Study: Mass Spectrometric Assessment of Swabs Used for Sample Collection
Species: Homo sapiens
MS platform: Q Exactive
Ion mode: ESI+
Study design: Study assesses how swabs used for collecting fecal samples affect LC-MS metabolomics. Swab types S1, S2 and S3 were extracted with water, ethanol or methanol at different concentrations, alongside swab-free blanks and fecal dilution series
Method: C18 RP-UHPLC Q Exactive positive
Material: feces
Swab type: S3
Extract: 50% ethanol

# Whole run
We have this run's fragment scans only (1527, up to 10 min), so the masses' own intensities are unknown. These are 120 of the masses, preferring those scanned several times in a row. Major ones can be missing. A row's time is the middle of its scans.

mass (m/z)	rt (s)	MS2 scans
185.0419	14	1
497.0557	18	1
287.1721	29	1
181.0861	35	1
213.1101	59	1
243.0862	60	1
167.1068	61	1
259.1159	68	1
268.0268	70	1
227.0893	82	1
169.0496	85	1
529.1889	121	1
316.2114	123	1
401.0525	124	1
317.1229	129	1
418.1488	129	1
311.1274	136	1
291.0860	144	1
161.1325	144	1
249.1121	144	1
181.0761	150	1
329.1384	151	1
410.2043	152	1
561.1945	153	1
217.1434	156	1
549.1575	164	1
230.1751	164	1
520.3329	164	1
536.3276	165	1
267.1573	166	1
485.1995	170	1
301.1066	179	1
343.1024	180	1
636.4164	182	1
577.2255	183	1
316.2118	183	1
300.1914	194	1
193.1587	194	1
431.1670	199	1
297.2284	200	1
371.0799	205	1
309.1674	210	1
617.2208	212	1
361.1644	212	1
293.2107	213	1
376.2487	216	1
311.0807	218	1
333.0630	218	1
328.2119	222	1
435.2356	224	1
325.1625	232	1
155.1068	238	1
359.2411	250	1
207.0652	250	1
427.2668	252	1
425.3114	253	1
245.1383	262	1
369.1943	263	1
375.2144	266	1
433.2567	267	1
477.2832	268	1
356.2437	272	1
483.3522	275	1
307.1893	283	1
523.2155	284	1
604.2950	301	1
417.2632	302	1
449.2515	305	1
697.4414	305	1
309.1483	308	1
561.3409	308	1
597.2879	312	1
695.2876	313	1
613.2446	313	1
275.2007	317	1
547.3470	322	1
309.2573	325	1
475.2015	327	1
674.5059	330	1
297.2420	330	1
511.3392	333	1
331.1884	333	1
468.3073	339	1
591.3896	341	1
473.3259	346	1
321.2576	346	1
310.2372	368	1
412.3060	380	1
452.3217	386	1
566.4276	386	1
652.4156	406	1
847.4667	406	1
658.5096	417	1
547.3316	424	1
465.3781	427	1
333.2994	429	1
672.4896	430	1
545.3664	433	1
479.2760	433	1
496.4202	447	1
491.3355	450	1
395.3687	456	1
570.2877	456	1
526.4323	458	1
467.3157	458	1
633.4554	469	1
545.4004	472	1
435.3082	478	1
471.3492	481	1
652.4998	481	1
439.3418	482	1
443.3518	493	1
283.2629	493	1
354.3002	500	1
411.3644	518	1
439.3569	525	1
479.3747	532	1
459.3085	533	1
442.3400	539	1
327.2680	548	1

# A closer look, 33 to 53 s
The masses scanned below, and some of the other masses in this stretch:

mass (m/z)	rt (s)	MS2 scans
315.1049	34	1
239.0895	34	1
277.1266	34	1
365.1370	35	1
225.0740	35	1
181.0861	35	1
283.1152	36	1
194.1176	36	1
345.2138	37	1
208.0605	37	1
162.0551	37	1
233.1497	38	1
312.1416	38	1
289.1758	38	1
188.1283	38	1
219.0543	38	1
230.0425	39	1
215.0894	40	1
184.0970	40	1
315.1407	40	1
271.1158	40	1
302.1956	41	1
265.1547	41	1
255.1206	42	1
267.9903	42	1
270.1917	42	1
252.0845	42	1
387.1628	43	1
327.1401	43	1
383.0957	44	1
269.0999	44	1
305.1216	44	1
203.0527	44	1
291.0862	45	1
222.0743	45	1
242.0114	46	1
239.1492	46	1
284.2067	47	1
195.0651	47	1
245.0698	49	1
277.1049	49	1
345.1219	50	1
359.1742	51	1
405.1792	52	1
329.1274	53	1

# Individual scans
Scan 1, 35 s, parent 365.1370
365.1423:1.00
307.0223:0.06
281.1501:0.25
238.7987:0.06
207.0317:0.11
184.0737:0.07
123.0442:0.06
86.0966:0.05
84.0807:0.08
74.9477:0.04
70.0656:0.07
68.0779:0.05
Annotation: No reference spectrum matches. No formula scored well. Fragments with one fitting formula: 123.0442 C7H7O2+, 86.0966 C5H12N+, 84.0807 C5H10N+, 70.0656 C4H8N+. Possible markers: 84.0807 (lysine or pipecolate immonium), 70.0656 (proline immonium).

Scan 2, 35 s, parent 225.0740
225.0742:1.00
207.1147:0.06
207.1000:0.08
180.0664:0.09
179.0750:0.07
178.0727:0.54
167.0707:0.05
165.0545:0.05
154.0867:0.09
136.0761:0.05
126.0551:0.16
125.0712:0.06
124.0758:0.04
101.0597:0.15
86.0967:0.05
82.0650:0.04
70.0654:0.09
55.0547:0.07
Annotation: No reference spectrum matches. No formula scored well. Fragments with one fitting formula: 101.0597 C5H9O2+, 82.0650 C5H8N+, 70.0654 C4H8N+, 55.0547 C4H7+. Possible markers: 70.0654 (proline immonium).

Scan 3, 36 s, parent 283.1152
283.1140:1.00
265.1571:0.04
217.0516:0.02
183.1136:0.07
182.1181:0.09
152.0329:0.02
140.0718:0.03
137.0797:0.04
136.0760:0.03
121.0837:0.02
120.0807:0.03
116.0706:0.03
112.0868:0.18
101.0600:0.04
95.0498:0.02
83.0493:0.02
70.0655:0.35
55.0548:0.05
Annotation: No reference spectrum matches. No formula scored well. Fragments with one fitting formula: 136.0760 C8H10NO+, 120.0807 C8H10N+, 116.0706 C5H10NO2+, 112.0868 C5H10N3+, 101.0600 C5H9O2+, 95.0498 C6H7O+, 83.0493 C5H7O+, 70.0655 C4H8N+, 55.0548 C4H7+. Possible markers: 70.0655 (proline immonium).

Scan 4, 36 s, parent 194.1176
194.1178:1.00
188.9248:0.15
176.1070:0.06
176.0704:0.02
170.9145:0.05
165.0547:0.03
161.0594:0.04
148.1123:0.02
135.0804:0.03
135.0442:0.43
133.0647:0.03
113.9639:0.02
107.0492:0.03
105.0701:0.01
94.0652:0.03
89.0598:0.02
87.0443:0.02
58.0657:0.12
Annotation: [M]+ of C11H16NO2; a weak lead is (4-carboxyphenyl)methyl-trimethylazanium, C[N+](C)(C)Cc1ccc(C(=O)O)cc1 or something close to it. (p = 0.51).
Chance of each structure for C11H16NO2 [M]+:
- 48% (4-carboxyphenyl)methyl-trimethylazanium, C[N+](C)(C)Cc1ccc(C(=O)O)cc1
- 3% (3-carboxyphenyl)methyl-trimethylazanium, C[N+](C)(C)Cc1cccc(C(=O)O)c1
- 49% none of these
Annotated peaks:
- 58.0657 C3H8N+
- 87.0443 C4H7O2+
- 94.0652 C6H8N+
- 107.0492 C7H7O+ (loss of C4H9NO)
- 133.0647 C9H9O+ (loss of C2H7NO)
- 135.0442 C8H7O2+ (loss of C3H9N)
- 135.0804 C9H11O+ (loss of C2H5NO)
- 148.1123 C10H14N+ (loss of CH2O2)
- 176.1070 C11H14NO+ (loss of H2O)
- 194.1178 C11H16NO2+ precursor

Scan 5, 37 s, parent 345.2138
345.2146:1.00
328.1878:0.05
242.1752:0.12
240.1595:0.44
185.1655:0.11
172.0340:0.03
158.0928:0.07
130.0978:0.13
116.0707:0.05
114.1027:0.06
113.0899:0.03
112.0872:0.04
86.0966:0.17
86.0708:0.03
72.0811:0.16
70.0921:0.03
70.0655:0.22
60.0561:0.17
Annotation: C15H29N4O5+; most likely C15H28N4O5 as [M+H]+. No structure assigned. This scan alone may not settle the call. (p = 0.76).
Chance of each structure for C15H28N4O5 [M+H]+:
- 28% Gln-Val-Val, CC(C)C(NC(=O)C(NC(=O)C(N)CCC(N)=O)C(C)C)C(=O)O
- 72% none of these
Annotated peaks:
- 70.0655 C4H8N+
- 72.0811 C4H10N+
- 86.0708 C3H8N3+
- 86.0966 C5H12N+
- 112.0872 C5H10N3+
- 114.1027 C5H12N3+
- 116.0707 C5H10NO2+
- 130.0978 C5H12N3O+
- 158.0928 C6H12N3O2+
- 185.1655 C10H21N2O+
- 240.1595 C13H22NO3+
- 242.1752 C13H24NO3+
- 328.1878 C15H26N3O5+ (loss of NH3)
- 345.2146 C15H29N4O5+ precursor

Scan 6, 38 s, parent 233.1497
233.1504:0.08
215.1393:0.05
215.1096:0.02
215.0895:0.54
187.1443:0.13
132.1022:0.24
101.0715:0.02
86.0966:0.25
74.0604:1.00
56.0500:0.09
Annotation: C10H21N2O4+; most likely C10H20N2O4 as [M+H]+. No structure assigned. (p = 0.95).
Annotated peaks:
- 56.0500 C3H6N+
- 74.0604 C3H8NO+
- 86.0966 C5H12N+
- 132.1022 C6H14NO2+
- 187.1443 C9H19N2O2+ (loss of CH2O2)
- 215.1393 C10H19N2O3+ (loss of H2O)
- 233.1504 C10H21N2O4+ precursor

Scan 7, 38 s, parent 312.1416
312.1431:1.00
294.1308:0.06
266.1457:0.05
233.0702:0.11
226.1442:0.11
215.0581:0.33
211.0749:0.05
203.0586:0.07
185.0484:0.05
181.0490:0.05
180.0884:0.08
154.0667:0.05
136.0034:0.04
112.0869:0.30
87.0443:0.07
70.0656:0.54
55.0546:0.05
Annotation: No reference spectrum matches. No formula scored well. Precursor loses H2O to 294.1308. Fragments with one fitting formula: 112.0869 C5H10N3+, 87.0443 C4H7O2+, 70.0656 C4H8N+, 55.0546 C4H7+. Possible markers: 70.0656 (proline immonium).

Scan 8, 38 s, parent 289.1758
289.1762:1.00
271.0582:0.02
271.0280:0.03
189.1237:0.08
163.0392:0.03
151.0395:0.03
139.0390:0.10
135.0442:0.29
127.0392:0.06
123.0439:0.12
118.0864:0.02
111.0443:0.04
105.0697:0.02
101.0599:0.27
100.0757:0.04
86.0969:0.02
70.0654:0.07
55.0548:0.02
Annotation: Tentative composition C13H25N2O5+. (p = 0.51).
Annotated peaks:
- 55.0548 C4H7+
- 70.0654 C4H8N+
- 86.0969 C5H12N+
- 100.0757 C5H10NO+
- 101.0599 C5H9O2+
- 105.0697 C8H9+
- 111.0443 C6H7O2+
- 118.0864 C5H12NO2+
- 123.0439 C7H7O2+
- 127.0392 C6H7O3+
- 135.0442 C8H7O2+
- 139.0390 C7H7O3+
- 151.0395 C8H7O3+
- 189.1237 C8H17N2O3+
- 289.1762 C13H25N2O5+ precursor

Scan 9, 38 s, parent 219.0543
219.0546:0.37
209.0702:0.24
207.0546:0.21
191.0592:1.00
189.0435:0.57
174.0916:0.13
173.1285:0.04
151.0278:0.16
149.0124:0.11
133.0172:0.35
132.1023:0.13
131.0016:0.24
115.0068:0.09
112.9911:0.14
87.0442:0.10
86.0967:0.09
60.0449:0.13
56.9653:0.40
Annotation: Likely calcium adduct ion: CaC7H15O5+. (p = 0.54)

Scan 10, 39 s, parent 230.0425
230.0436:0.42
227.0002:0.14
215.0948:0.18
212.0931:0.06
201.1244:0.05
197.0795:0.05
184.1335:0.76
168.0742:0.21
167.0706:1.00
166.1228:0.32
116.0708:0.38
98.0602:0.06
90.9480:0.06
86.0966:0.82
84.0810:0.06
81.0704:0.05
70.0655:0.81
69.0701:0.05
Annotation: The ion is C10H9NNaO4+. Another ion of the same compound would help confirm this.

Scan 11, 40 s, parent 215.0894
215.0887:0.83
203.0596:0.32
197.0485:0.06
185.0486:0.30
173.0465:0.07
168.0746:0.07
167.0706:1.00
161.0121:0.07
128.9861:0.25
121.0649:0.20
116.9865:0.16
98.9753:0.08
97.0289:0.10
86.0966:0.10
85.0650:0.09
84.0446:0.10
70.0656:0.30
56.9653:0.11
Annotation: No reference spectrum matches. No formula scored well. Fragments with one fitting formula: 85.0650 C5H9O+, 84.0446 C4H6NO+, 70.0656 C4H8N+. Possible markers: 70.0656 (proline immonium).

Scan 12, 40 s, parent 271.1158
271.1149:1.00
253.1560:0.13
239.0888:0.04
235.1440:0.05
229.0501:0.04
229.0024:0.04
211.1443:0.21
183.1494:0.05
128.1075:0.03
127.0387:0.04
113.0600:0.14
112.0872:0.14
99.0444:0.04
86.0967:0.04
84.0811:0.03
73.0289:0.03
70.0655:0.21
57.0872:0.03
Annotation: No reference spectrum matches. No formula scored well. Precursor loses CH4O to 239.0888. Fragments with one fitting formula: 128.1075 C7H14NO+, 113.0600 C6H9O2+, 112.0872 C5H10N3+, 99.0444 C5H7O2+, 86.0967 C5H12N+, 84.0811 C5H10N+, 73.0289 C3H5O2+, 70.0655 C4H8N+. Possible markers: 86.0967 (leucine or isoleucine immonium), 84.0811 (lysine or pipecolate immonium), 70.0655 (proline immonium).

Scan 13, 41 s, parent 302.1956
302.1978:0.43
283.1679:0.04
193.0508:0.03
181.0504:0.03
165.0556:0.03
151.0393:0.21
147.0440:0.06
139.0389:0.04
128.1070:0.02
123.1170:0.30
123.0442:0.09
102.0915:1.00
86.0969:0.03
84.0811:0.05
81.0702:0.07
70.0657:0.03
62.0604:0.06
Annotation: Likely CC1(C)CC(OC(=O)CCC(=O)O)CC(C)(C)N1CCO (C15H27NO5, [M+H]+). (p = 0.71).
Chance of each structure for C15H27NO5 [M+H]+:
- 71% CC1(C)CC(OC(=O)CCC(=O)O)CC(C)(C)N1CCO
- 29% none of these
Annotated peaks:
- 62.0604 C2H8NO+
- 81.0702 C6H9+
- 84.0811 C5H10N+ tetrahydropyridinium (piperidine type)
- 102.0915 C5H12NO+
- 123.0442 C7H7O2+
- 123.1170 C9H15+
- 139.0389 C7H7O3+
- 147.0440 C9H7O2+
- 151.0393 C8H7O3+
- 302.1978 C15H28NO5+ precursor

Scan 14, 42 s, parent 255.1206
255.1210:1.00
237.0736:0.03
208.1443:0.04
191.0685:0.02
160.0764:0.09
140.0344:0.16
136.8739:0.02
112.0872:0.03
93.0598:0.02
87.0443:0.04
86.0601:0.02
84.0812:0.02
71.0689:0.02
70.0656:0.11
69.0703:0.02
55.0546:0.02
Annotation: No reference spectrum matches. No formula scored well. Fragments with one fitting formula: 112.0872 C5H10N3+, 87.0443 C4H7O2+, 86.0601 C4H8NO+, 84.0812 C5H10N+, 70.0656 C4H8N+, 69.0703 C5H9+, 55.0546 C4H7+. Possible markers: 70.0656 (proline immonium).

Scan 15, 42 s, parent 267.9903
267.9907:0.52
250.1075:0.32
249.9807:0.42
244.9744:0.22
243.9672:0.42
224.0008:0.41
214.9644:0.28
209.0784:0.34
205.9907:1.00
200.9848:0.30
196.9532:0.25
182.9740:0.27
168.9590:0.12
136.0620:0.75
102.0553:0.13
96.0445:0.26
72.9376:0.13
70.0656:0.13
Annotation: Likely iron adduct ion: FeC9H10NO5+. (p = 0.82)

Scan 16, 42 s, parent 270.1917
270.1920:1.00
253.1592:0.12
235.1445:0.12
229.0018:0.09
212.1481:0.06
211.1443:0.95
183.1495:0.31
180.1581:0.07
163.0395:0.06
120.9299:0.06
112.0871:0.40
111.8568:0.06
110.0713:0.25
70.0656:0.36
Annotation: C12H24N5O2+; most likely C12H23N5O2 as [M+H]+. No structure assigned. This scan alone may not settle the call. (p = 0.80).
Chance of each structure for C12H23N5O2 [M+H]+:
- 32% cyclo(L-Leu-Arg), CC(C)CC1NC(=O)C(CCCNC(=N)N)NC1=O
- 5% CCC(C)C1NC(=O)C(CCCNC(=N)N)NC1=O (in silico)
- 63% none of these
Annotated peaks:
- 70.0656 C4H8N+
- 110.0713 C5H8N3+
- 112.0871 C5H10N3+
- 183.1495 C10H19N2O+ (loss of C2H5N3O)
- 211.1443 C11H19N2O2+ (loss of CH5N3)
- 270.1920 C12H24N5O2+ precursor

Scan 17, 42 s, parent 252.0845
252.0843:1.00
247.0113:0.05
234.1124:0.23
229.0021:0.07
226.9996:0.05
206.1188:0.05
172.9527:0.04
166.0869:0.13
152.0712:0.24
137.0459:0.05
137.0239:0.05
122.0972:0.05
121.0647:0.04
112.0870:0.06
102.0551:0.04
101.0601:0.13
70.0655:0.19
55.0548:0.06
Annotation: The ion is C10H15NNaO5+. Another ion of the same compound would help confirm this. (p = 0.92).
Annotated peaks:
- 55.0548 C4H7+
- 70.0655 C4H8N+
- 101.0601 C5H9O2+
- 102.0551 C4H8NO2+
- 121.0647 C8H9O+
- 122.0972 C8H12N+
- 137.0239 C7H5O3+
- 152.0712 C8H10NO2+
- 166.0869 C9H12NO2+ (loss of CH3NaO3)
- 252.0843 C10H15NNaO5+ precursor

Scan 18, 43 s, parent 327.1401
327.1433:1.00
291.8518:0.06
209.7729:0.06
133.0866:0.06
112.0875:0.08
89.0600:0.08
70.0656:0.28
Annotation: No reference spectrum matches. No formula scored well. Fragments with one fitting formula: 133.0866 C6H13O3+, 89.0600 C4H9O2+, 70.0656 C4H8N+. Possible markers: 133.0866 (polyethylene glycol unit), 89.0600 (polyethylene glycol unit), 70.0656 (proline immonium).

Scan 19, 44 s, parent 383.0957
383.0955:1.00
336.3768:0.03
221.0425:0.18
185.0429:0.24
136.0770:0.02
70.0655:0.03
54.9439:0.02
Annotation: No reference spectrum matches. No formula scored well. Precursor loses C6H10O5 to 221.0425. Fragments with one fitting formula: 70.0655 C4H8N+.

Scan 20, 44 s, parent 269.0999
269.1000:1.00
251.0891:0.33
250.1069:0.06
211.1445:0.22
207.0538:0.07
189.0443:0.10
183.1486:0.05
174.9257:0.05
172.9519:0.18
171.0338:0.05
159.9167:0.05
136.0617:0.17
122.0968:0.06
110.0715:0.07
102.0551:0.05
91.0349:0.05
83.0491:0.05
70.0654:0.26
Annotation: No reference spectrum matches. No formula scored well. Precursor loses H2O to 251.0891. Fragments with one fitting formula: 136.0617 C5H6N5+, 122.0968 C8H12N+, 110.0715 C5H8N3+, 102.0551 C4H8NO2+, 83.0491 C5H7O+, 70.0654 C4H8N+. Possible markers: 136.0617 (protonated adenine), 110.0715 (histidine immonium), 70.0654 (proline immonium).

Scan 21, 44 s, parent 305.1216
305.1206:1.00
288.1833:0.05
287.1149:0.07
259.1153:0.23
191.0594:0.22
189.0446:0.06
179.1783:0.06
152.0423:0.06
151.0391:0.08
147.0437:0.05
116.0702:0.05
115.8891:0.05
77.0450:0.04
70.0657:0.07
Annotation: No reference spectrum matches. No formula scored well. Precursor loses CH2O2 to 259.1153. Fragments with one fitting formula: 116.0702 C5H10NO2+, 70.0657 C4H8N+. Possible markers: 70.0657 (proline immonium).

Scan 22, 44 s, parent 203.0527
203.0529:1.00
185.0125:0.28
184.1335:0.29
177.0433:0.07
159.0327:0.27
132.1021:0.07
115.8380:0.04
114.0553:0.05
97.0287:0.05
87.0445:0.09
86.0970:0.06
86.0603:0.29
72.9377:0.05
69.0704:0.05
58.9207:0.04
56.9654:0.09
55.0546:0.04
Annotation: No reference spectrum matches. No formula scored well. Fragments with one fitting formula: 87.0445 C4H7O2+.

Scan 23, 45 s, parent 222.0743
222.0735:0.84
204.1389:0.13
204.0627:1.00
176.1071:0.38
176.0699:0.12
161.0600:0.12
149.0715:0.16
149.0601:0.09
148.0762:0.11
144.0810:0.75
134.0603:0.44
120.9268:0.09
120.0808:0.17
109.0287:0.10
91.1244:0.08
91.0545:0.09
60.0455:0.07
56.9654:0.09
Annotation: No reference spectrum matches. No formula scored well. Precursor loses CH2O2 to 176.0699. Fragments with one fitting formula: 120.0808 C8H10N+, 109.0287 C6H5O2+, 91.0545 C7H7+. Possible markers: 120.0808 (phenylalanine immonium).

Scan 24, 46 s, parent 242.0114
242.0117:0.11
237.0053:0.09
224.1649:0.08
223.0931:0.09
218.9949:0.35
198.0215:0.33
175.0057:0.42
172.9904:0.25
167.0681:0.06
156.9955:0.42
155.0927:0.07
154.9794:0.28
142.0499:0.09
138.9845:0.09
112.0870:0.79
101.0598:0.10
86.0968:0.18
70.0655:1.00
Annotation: Likely iron adduct ion: FeC8H12NO4+. (p = 0.72)

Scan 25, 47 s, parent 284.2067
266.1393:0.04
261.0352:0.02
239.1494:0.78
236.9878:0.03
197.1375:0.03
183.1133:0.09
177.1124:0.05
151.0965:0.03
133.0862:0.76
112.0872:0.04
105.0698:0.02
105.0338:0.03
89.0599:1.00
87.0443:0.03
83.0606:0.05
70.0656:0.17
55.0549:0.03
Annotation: [M+NH4]+ of C12H26O6; best candidate, uncertain: 3,6,9,12,15-Pentaoxaheptadecan-1-ol, CCOCCOCCOCCOCCOCCO. (p = 0.53). Class: Organooxygen compounds.
Chance of each structure for C12H26O6 [M+NH4]+:
- 53% 3,6,9,12,15-Pentaoxaheptadecan-1-ol, CCOCCOCCOCCOCCOCCO
- 47% none of these
Annotated peaks:
- 89.0599 C4H9O2+
- 133.0862 C6H13O3+
- 239.1494 C10H23O6+ (loss of C2H7N)

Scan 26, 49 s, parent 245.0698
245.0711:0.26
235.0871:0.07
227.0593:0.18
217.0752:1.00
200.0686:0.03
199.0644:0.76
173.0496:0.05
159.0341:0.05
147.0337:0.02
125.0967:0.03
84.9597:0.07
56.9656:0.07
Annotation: Likely metal adduct ion. (p = 0.85)

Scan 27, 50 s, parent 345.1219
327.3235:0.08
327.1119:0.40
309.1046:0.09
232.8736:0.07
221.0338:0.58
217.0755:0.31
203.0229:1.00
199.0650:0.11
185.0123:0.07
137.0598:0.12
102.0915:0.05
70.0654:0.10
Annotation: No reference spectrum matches. Tentative formulas, best first: C13H21N4O5S+, score 0.13. Precursor loses H2O to 327.1119, C6H10O4 to 199.0650. Fragments with one fitting formula: 102.0915 C5H12NO+, 70.0654 C4H8N+.

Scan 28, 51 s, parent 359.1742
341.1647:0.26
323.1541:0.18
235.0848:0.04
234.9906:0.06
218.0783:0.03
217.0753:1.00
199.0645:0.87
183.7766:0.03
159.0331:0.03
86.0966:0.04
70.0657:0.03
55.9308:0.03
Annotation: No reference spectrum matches. Tentative formulas, best first: C15H27N4O4S+, score 0.30. Precursor loses H2O to 341.1647, 2 H2O to 323.1541.

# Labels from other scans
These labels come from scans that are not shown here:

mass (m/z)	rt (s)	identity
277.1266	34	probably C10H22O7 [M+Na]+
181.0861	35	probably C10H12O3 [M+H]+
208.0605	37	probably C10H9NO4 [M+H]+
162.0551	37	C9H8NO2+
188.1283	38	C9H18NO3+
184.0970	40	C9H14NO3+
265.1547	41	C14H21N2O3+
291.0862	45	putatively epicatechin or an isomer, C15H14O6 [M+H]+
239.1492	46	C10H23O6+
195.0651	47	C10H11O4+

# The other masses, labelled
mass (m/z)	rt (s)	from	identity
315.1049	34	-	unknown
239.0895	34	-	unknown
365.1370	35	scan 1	unknown
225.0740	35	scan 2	unknown
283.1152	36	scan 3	unknown
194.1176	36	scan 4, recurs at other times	tentatively (4-carboxyphenyl)methyl-trimethylazanium or an isomer, C11H16NO2 [M]+, usually a lab contaminant (perhaps background, or a peak's tail)
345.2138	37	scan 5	probably C15H28N4O5 [M+H]+
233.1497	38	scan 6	probably C10H20N2O4 [M+H]+
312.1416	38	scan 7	unknown
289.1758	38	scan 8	tentatively C13H25N2O5+
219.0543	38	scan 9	probably a calcium adduct ion
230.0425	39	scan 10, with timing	probably [M+Na]+ of the molecule that gives 208.0605 (C10H9NO4)
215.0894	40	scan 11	unknown
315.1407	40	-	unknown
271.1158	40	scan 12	unknown
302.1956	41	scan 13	likely CC1(C)CC(OC(=O)CCC(=O)O)CC(C)(C)N1CCO, C15H27NO5 [M+H]+, usually a lab contaminant
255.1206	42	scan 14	unknown
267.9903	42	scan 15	probably an iron adduct ion
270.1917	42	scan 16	probably C12H23N5O2 [M+H]+
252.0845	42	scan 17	probably C10H15NNaO5+
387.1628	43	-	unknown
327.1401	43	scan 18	unknown
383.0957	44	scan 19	unknown
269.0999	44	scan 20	unknown
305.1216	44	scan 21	unknown
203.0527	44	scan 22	unknown
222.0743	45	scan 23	unknown
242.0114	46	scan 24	probably an iron adduct ion
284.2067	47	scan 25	tentatively 3,6,9,12,15-Pentaoxaheptadecan-1-ol, C12H26O6 [M+NH4]+, usually a lab contaminant
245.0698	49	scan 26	probably a metal adduct ion
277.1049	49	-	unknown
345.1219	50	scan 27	unknown
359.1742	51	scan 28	unknown
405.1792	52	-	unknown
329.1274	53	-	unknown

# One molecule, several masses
- At 37 s, 2 masses probably come from one molecule, C10H9NO4: 208.0605 [M+H]+ and 230.0425 [M+Na]+.